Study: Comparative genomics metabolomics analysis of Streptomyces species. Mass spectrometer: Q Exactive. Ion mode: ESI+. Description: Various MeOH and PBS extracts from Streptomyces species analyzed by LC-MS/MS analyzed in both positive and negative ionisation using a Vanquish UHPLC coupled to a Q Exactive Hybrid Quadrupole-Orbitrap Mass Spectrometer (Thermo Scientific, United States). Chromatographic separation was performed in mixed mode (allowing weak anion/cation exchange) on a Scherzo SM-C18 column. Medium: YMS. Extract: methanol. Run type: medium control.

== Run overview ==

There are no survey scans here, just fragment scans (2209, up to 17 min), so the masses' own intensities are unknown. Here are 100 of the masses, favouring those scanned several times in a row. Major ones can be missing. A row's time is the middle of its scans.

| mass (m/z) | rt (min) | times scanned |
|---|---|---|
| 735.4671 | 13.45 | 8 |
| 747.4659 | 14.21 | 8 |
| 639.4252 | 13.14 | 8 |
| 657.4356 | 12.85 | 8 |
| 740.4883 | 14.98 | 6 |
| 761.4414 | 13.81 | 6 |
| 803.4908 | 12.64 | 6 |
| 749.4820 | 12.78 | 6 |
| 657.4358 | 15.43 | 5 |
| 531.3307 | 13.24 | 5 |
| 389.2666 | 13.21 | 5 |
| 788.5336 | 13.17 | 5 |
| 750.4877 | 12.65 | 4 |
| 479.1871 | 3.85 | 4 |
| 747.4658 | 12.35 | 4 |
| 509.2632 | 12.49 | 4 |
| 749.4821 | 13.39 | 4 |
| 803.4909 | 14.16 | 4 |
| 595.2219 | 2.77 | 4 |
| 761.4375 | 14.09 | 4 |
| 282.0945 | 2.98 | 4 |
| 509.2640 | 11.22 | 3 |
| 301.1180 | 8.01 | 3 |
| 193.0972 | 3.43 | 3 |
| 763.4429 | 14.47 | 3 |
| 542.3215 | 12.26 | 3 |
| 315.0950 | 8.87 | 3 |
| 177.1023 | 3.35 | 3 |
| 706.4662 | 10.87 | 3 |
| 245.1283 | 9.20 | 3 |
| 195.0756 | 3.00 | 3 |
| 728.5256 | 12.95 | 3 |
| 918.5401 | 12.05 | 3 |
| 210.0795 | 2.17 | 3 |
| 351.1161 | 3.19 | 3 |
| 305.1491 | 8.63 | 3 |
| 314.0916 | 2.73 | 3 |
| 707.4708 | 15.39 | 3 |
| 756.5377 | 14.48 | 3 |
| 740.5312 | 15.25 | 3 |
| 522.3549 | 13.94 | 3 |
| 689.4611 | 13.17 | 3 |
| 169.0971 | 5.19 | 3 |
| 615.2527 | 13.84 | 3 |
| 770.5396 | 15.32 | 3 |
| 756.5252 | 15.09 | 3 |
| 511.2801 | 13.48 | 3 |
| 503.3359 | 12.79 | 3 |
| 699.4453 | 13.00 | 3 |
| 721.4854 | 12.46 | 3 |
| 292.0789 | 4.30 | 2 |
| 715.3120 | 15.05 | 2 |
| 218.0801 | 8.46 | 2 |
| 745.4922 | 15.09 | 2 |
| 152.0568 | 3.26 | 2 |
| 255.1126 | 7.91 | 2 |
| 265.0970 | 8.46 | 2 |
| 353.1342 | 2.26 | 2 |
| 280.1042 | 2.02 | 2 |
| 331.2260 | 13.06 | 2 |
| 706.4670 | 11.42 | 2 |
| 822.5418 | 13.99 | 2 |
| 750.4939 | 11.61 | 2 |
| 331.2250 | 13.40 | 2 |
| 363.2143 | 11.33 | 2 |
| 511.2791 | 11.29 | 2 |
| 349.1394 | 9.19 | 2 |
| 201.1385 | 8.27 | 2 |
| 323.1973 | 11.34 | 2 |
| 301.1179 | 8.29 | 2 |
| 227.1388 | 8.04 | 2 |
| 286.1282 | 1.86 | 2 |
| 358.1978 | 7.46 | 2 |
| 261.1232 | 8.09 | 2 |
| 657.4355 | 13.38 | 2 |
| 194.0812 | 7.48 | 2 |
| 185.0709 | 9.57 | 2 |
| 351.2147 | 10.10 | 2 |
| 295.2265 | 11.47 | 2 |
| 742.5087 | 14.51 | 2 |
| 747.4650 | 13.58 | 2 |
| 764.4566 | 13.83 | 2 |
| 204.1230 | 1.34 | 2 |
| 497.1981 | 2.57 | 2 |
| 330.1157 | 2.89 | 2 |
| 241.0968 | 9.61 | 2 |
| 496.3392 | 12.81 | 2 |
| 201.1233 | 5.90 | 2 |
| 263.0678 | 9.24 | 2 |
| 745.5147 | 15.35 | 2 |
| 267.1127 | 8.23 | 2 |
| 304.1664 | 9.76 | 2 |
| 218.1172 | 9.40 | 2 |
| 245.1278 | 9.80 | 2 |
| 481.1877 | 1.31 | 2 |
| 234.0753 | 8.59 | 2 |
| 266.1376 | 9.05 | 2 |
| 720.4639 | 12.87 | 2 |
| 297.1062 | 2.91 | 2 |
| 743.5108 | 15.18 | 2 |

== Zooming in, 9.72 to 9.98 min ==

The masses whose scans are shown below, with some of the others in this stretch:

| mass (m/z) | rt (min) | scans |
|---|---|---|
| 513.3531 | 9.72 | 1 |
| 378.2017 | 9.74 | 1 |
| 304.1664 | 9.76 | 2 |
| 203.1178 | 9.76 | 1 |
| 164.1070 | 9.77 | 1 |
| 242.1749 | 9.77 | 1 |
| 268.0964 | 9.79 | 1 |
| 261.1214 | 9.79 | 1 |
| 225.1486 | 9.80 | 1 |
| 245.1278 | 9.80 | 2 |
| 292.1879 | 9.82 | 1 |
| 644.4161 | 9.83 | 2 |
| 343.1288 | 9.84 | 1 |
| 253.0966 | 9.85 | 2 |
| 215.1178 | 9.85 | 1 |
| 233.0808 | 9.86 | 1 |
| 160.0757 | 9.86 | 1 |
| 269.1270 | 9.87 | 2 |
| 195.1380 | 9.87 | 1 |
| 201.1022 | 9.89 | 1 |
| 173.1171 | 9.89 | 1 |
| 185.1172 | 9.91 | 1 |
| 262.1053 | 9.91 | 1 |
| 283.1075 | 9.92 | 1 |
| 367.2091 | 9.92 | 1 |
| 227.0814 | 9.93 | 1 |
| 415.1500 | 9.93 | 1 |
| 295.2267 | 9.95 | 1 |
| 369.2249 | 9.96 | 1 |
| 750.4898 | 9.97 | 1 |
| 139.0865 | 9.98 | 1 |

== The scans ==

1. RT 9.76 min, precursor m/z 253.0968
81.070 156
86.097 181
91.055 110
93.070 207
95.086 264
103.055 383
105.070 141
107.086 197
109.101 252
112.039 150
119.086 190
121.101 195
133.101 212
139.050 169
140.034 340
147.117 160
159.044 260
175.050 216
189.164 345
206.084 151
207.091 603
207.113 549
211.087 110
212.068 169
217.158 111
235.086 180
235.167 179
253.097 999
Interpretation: Tentative composition C15H13N2O2+. This scan alone may not settle the call.

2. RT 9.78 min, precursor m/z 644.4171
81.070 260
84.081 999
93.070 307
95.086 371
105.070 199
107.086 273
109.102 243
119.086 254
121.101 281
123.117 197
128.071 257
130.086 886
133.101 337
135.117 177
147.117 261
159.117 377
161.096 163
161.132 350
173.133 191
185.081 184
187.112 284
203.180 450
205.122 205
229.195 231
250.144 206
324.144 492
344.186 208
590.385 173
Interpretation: Ion formula C37H58NO8+; adduct and structure open. Confidence 0.98.
Fragment ions: 590.385 C37H52NO5+ (3 H2O lost); 344.186 C20H26NO4+; 324.144 C16H22NO6+; 250.144 C14H20NO3+; 229.195 C17H25+; 205.122 C13H17O2+; 203.180 C15H23+; 187.112 C13H15O+; 185.081 C9H13O4+; 173.133 C13H17+; 161.132 C12H17+; 161.096 C11H13O+; 159.117 C12H15+; 147.117 C11H15+; 135.117 C10H15+; 133.101 C10H13+; 130.086 C6H12NO2+; 128.071 C6H10NO2+; 123.117 C9H15+; 121.101 C9H13+; 119.086 C9H11+; 109.102 C8H13+; 107.086 C8H11+; 105.070 C8H9+; 95.086 C7H11+; 93.070 C7H9+; 84.081 C5H10N+; 81.070 C6H9+

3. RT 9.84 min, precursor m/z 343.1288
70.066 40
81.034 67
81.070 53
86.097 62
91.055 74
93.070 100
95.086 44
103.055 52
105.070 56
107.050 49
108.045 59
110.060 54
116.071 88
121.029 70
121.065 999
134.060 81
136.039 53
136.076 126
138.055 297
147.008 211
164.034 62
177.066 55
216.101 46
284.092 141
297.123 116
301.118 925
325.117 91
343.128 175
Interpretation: C18H19N2O5+; most likely C18H18N2O5 as [M+H]+. No structure assigned. Confidence 0.84.
Fragment ions: 343.128 C18H19N2O5+ (precursor); 301.118 C16H17N2O4+ (C2H2O lost); 297.123 C17H17N2O3+ (CH2O2 lost); 284.092 C16H14NO4+ (C2H5NO lost); 216.101 C13H14NO2+; 177.066 C9H9N2O2+; 164.034 C8H6NO3+; 138.055 C7H8NO2+; 136.076 C8H10NO+; 136.039 C7H6NO2+; 134.060 C8H8NO+; 121.065 C8H9O+; 121.029 C7H5O2+; 116.071 C5H10NO2+; 110.060 C6H8NO+; 108.045 C6H6NO+; 107.050 C7H7O+; 105.070 C8H9+; 103.055 C8H7+; 95.086 C7H11+; 93.070 C7H9+; 91.055 C7H7+; 86.097 C5H12N+; 81.070 C6H9+; 81.034 C5H5O+

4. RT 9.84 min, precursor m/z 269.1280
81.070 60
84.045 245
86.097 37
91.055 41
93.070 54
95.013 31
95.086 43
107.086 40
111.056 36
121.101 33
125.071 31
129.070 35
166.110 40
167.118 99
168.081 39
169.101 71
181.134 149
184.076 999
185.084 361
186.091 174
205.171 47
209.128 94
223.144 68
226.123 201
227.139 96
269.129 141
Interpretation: Probably not a sample metabolite as such: calcium adduct ion, CaC10H24NO3Na+. Confidence 0.57.

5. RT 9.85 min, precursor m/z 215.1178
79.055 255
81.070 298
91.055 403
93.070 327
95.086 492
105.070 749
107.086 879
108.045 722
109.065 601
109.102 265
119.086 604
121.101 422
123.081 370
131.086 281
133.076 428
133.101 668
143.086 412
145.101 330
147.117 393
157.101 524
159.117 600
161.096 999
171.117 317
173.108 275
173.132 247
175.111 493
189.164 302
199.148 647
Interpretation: Tentative composition C13H15N2O+. Confidence 0.63.
Fragment ions: 175.111 C12H15O+ (CN2 lost); 173.108 C11H13N2+ (C2H2O lost); 161.096 C11H13O+ (C2H2N2 lost); 159.117 C12H15+ (CN2O lost); 157.101 C12H13+ (CH2N2O lost); 147.117 C11H15+ (C2N2O lost); 145.101 C11H13+ (C2H2N2O lost); 143.086 C11H11+ (C2H4N2O lost); 133.101 C10H13+ (C3H2N2O lost); 133.076 C8H9N2+ (C5H6O lost); 131.086 C10H11+ (C3H4N2O lost); 123.081 C8H11O+ (C5H4N2 lost); 121.101 C9H13+ (C4H2N2O lost); 119.086 C9H11+ (C4H4N2O lost); 109.065 C7H9O+; 108.045 C6H6NO+; 107.086 C8H11+; 105.070 C8H9+; 95.086 C7H11+; 93.070 C7H9+; 91.055 C7H7+; 81.070 C6H9+; 79.055 C6H7+

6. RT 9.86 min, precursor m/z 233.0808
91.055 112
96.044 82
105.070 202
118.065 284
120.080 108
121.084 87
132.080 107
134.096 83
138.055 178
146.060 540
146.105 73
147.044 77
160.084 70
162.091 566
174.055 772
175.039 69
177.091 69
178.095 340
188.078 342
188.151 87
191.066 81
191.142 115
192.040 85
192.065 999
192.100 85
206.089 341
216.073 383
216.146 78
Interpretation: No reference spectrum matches. No formula scored well. Small ions: 138.055 C7H8NO2+, 105.070 C8H9+, 96.044 C5H6NO+, 91.055 C7H7+.

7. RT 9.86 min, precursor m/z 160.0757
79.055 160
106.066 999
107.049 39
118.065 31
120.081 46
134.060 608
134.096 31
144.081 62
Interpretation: Ion formula C10H10NO+; adduct and structure open. Confidence 1.00.
Fragment ions: 134.060 C8H8NO+ (C2H2 lost); 106.066 C7H8N+ (C3H2O lost); 79.055 C6H7+ (C4H3NO lost)

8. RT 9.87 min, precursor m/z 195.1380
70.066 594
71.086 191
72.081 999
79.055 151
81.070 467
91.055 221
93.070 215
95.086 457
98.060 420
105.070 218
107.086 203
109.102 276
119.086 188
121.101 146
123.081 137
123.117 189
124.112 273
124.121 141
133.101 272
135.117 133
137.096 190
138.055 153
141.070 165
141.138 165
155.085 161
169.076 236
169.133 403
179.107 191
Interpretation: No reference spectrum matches. No formula scored well. Precursor loses C2H4O2 to 135.117. Small ions: 141.138 C8H17N2+, 137.096 C9H13O+, 135.117 C10H15+, 133.101 C10H13+, 124.112 C8H14N+, 123.117 C9H15+, 123.081 C8H11O+, 121.101 C9H13+, 119.086 C9H11+, 109.102 C8H13+, 107.086 C8H11+, 105.070 C8H9+, 95.086 C7H11+, 93.070 C7H9+, 91.055 C7H7+, 81.070 C6H9+, 79.055 C6H7+.

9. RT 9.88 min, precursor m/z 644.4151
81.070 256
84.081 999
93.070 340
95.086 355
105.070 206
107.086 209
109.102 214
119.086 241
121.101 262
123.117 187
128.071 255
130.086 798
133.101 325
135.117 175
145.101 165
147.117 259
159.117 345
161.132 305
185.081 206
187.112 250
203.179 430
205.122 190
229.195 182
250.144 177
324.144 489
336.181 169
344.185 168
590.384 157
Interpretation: Ion formula C37H58NO8+; adduct and structure open. Confidence 0.98.
Fragment ions: 590.384 C37H52NO5+ (3 H2O lost); 344.185 C20H26NO4+; 336.181 C18H26NO5+; 324.144 C16H22NO6+; 250.144 C14H20NO3+; 229.195 C17H25+; 205.122 C13H17O2+; 203.179 C15H23+; 187.112 C13H15O+; 185.081 C9H13O4+; 161.132 C12H17+; 159.117 C12H15+; 147.117 C11H15+; 145.101 C11H13+; 135.117 C10H15+; 133.101 C10H13+; 130.086 C6H12NO2+; 128.071 C6H10NO2+; 123.117 C9H15+; 121.101 C9H13+; 119.086 C9H11+; 109.102 C8H13+; 107.086 C8H11+; 105.070 C8H9+; 95.086 C7H11+; 93.070 C7H9+; 84.081 C5H10N+; 81.070 C6H9+

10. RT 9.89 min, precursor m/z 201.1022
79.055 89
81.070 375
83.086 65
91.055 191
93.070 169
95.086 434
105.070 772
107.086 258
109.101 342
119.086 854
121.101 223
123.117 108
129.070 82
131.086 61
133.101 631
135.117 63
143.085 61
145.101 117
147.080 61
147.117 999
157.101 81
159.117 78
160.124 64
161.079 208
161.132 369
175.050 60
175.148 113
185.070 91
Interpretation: Ion formula C12H13N2O+; adduct and structure open. This ion alone may not settle the call. Confidence 0.97.
Fragment ions: 147.080 C10H11O+ (C2H2N2 lost); 145.101 C11H13+ (CN2O lost); 143.085 C11H11+ (CH2N2O lost); 133.101 C10H13+ (C2N2O lost); 131.086 C10H11+ (C2H2N2O lost); 129.070 C10H9+ (C2H4N2O lost); 119.086 C9H11+ (C3H2N2O lost); 107.086 C8H11+ (C4H2N2O lost); 105.070 C8H9+ (C4H4N2O lost); 93.070 C7H9+; 91.055 C7H7+; 81.070 C6H9+; 79.055 C6H7+

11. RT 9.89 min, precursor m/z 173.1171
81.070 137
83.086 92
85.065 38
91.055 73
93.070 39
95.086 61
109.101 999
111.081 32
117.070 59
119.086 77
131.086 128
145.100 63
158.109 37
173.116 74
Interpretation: Ion formula C9H17O3+; adduct and structure open. Confidence 1.00.
Fragment ions: 173.116 C9H17O3+ (precursor); 119.086 C9H11+ (3 H2O lost); 109.101 C8H13+ (CH2O2 + H2O lost); 95.086 C7H11+ (C2H6O3 lost); 91.055 C7H7+; 83.086 C6H11+ (C3H6O3 lost); 81.070 C6H9+ (C3H8O3 lost)

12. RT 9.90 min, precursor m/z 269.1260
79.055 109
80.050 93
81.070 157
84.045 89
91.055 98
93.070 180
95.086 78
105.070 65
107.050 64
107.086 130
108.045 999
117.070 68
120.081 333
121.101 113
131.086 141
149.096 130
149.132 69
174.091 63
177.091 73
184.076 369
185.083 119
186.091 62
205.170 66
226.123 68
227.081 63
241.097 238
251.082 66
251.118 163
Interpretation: Probably not a sample metabolite as such: calcium adduct ion, CaC10H24NO3Na+. Confidence 0.53.

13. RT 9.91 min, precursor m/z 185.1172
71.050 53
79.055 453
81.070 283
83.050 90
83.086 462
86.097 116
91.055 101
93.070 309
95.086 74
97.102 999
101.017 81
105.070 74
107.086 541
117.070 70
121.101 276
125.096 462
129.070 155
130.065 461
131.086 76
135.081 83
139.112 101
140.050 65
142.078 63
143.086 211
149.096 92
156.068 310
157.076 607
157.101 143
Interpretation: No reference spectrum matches. No formula scored well. Precursor loses CH2O2 to 139.112, C2H4O2 to 125.096, CH2O2 + H2O to 121.101. Small ions: 139.112 C9H15O+, 125.096 C8H13O+, 121.101 C9H13+, 107.086 C8H11+, 97.102 C7H13+, 95.086 C7H11+, 93.070 C7H9+, 83.086 C6H11+, 83.050 C5H7O+, 81.070 C6H9+.

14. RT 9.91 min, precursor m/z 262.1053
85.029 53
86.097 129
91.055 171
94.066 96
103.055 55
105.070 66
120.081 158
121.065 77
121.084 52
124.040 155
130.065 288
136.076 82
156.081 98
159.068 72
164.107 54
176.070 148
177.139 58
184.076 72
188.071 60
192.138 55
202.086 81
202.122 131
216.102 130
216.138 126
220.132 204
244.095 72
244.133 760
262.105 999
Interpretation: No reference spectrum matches. No formula scored well. Small ions: 164.107 C10H14NO+, 136.076 C8H10NO+, 124.040 C6H6NO2+, 121.065 C8H9O+, 120.081 C8H10N+, 105.070 C8H9+, 103.055 C8H7+, 94.066 C6H8N+, 91.055 C7H7+, 86.097 C5H12N+, 85.029 C4H5O2+.

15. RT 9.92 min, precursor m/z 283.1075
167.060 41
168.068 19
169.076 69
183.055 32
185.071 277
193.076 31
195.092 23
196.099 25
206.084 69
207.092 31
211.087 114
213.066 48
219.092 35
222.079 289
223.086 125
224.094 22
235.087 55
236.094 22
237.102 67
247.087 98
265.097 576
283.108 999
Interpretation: C16H15N2O3+; most likely C16H14N2O3 as [M+H]+. No structure assigned. Confidence 0.97.
Fragment ions: 283.108 C16H15N2O3+ (precursor); 265.097 C16H13N2O2+ (H2O lost); 247.087 C16H11N2O+ (2 H2O lost); 237.102 C15H13N2O+ (CH2O2 lost); 235.087 C15H11N2O+ (CH4O2 lost); 223.086 C14H11N2O+ (C2H4O2 lost); 222.079 C14H10N2O+•; 219.092 C15H11N2+ (CH2O2 + H2O lost); 213.066 C12H9N2O2+ (C4H6O lost); 211.087 C13H11N2O+ (C3H4O2 lost); 207.092 C14H11N2+ (C2H4O3 lost); 206.084 C14H10N2+•; 193.076 C13H9N2+ (C3H6O3 lost); 185.071 C11H9N2O+ (C5H6O2 lost); 183.055 C11H7N2O+; 169.076 C11H9N2+; 167.060 C11H7N2+
Chance of each structure: 3,4,5-trihydroxy-1-(9H-pyrido[3,4-b]indol-1-yl)pentan-1-one, O=C(CC(O)C(O)CO)c1nccc2c1[nH]c1ccccc12 as [M+H-H2O]+ 5%; O=C(CO)CCC(=O)c1nccc2c1[nH]c1ccccc12 as [M+H]+ (in silico) 4%; OC12COC(Cc3nccc4c3[nH]c3ccccc34)C1O2 as [M+H]+ 4%; something else 87%

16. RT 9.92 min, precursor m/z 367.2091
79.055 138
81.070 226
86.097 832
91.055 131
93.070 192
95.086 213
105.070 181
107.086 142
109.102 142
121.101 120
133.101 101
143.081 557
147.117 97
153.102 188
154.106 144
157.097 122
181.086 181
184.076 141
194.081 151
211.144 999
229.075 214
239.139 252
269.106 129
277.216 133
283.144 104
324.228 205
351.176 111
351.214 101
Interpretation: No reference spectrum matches. No formula scored well. Small ions: 157.097 C7H13N2O2+, 153.102 C8H13N2O+, 147.117 C11H15+, 143.081 C6H11N2O2+, 133.101 C10H13+, 121.101 C9H13+, 109.102 C8H13+, 107.086 C8H11+, 105.070 C8H9+, 95.086 C7H11+, 93.070 C7H9+, 91.055 C7H7+, 86.097 C5H12N+, 81.070 C6H9+.

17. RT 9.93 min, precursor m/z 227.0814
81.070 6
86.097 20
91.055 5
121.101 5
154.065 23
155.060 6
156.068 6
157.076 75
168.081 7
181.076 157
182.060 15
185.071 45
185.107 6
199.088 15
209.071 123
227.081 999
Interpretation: C13H11N2O2+; most likely C13H10N2O2 as [M+H]+. No structure assigned. Confidence 0.95.
Fragment ions: 227.081 C13H11N2O2+ (precursor); 209.071 C13H9N2O+ (H2O lost); 199.088 C12H11N2O+ (CO lost); 185.071 C11H9N2O+ (C2H2O lost); 182.060 C12H8NO+ (CH3NO lost); 181.076 C12H9N2+ (CH2O2 lost); 168.081 C12H10N+ (CHNO2 lost); 157.076 C10H9N2+ (C3H2O2 lost); 154.065 C11H8N+ (C2H3NO2 lost)
Chance of each structure for C13H10N2O2 [M+H]+: Sphecoline G, CC(=O)c1nc(O)cc2c1[nH]c1ccccc12 7%; 9-aminoacridine-1,3-diol, Nc1c2ccccc2nc2cc(O)cc(O)c12 5%; something else 88%

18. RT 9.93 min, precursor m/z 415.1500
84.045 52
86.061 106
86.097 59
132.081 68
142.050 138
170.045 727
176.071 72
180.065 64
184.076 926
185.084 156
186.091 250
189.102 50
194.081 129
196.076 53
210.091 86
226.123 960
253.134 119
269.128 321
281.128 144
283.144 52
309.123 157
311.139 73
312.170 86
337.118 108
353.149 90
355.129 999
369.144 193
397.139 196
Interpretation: Ion C21H23N2O7+; neutral C21H22N2O7, RDBE 12; structure open.
Fragment ions: 397.139 C21H21N2O6+ (H2O lost); 369.144 C20H21N2O5+ (CH2O2 lost); 355.129 C19H19N2O5+ (C2H4O2 lost); 353.149 C20H21N2O4+ (CH2O3 lost); 337.118 C19H17N2O4+ (C2H6O3 lost); 311.139 C18H19N2O3+; 309.123 C18H17N2O3+; 283.144 C17H19N2O2+; 281.128 C17H17N2O2+; 269.128 C16H17N2O2+; 253.134 C16H17N2O+; 226.123 C15H16NO+; 210.091 C14H12NO+; 196.076 C13H10NO+; 194.081 C10H12NO3+; 189.102 C11H13N2O+; 186.091 C12H12NO+; 185.084 C12H11NO+•; 184.076 C12H10NO+; 180.065 C9H10NO3+; 176.071 C10H10NO2+; 170.045 C7H8NO4+; 142.050 C6H8NO3+; 132.081 C9H10N+; 86.097 C5H12N+; 86.061 C4H8NO+; 84.045 C4H6NO+

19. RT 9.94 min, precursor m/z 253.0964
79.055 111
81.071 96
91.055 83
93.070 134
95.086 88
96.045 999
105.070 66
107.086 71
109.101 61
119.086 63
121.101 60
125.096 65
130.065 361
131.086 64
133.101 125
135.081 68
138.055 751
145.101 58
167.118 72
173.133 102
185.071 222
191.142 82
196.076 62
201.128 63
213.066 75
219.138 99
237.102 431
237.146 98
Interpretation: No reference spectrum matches. Candidate ion formulas, none certain: C15H13N2O2+ 0.17. Small ions: 145.101 C11H13+, 138.055 C7H8NO2+, 135.081 C9H11O+, 133.101 C10H13+, 131.086 C10H11+, 130.065 C9H8N+, 121.101 C9H13+, 119.086 C9H11+, 107.086 C8H11+, 105.070 C8H9+, 96.045 C5H6NO+, 95.086 C7H11+, 93.070 C7H9+, 91.055 C7H7+.

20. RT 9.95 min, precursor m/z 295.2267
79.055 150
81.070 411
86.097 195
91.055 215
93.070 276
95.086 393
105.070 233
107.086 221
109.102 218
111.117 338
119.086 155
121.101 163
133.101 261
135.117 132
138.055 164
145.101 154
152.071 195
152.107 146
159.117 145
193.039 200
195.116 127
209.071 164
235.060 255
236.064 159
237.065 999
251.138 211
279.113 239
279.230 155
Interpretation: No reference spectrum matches. No formula scored well. Small ions: 135.117 C10H15+, 133.101 C10H13+, 121.101 C9H13+, 119.086 C9H11+, 111.117 C8H15+, 109.102 C8H13+, 107.086 C8H11+, 105.070 C8H9+, 95.086 C7H11+, 93.070 C7H9+, 91.055 C7H7+, 86.097 C5H12N+.

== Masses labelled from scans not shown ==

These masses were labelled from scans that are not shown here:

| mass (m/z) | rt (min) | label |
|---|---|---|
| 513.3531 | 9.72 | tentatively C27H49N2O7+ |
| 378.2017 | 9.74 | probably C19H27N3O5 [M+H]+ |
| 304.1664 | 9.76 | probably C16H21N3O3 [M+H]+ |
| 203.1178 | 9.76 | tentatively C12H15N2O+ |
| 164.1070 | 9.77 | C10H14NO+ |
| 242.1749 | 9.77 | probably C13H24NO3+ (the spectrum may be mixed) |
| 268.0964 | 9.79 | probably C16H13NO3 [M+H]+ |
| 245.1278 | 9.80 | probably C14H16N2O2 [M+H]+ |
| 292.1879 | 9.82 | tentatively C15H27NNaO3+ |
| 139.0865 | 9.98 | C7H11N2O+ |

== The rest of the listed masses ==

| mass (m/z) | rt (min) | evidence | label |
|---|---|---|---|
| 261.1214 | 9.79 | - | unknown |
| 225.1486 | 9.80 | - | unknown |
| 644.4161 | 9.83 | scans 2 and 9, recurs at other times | C37H58NO8+ (perhaps background, or a peak's tail) |
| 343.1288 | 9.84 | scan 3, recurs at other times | probably C18H18N2O5 [M+H]+ (perhaps background, or a peak's tail) |
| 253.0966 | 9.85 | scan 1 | tentatively C15H13N2O2+ |
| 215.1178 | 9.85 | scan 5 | tentatively C13H15N2O+ |
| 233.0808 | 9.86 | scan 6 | unknown |
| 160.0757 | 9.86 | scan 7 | C10H10NO+ |
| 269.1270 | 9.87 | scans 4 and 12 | probably a calcium adduct ion |
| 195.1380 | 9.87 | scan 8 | unknown |
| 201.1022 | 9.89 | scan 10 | probably C12H13N2O+ |
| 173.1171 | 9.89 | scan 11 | C9H17O3+ |
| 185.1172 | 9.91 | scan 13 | unknown |
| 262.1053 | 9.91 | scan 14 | unknown |
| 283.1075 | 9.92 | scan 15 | probably C16H14N2O3 [M+H]+ |
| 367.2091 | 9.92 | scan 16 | unknown |
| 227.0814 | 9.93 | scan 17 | probably C13H10N2O2 [M+H]+ |
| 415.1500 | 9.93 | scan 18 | C21H23N2O7+ |
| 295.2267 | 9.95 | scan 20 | unknown |
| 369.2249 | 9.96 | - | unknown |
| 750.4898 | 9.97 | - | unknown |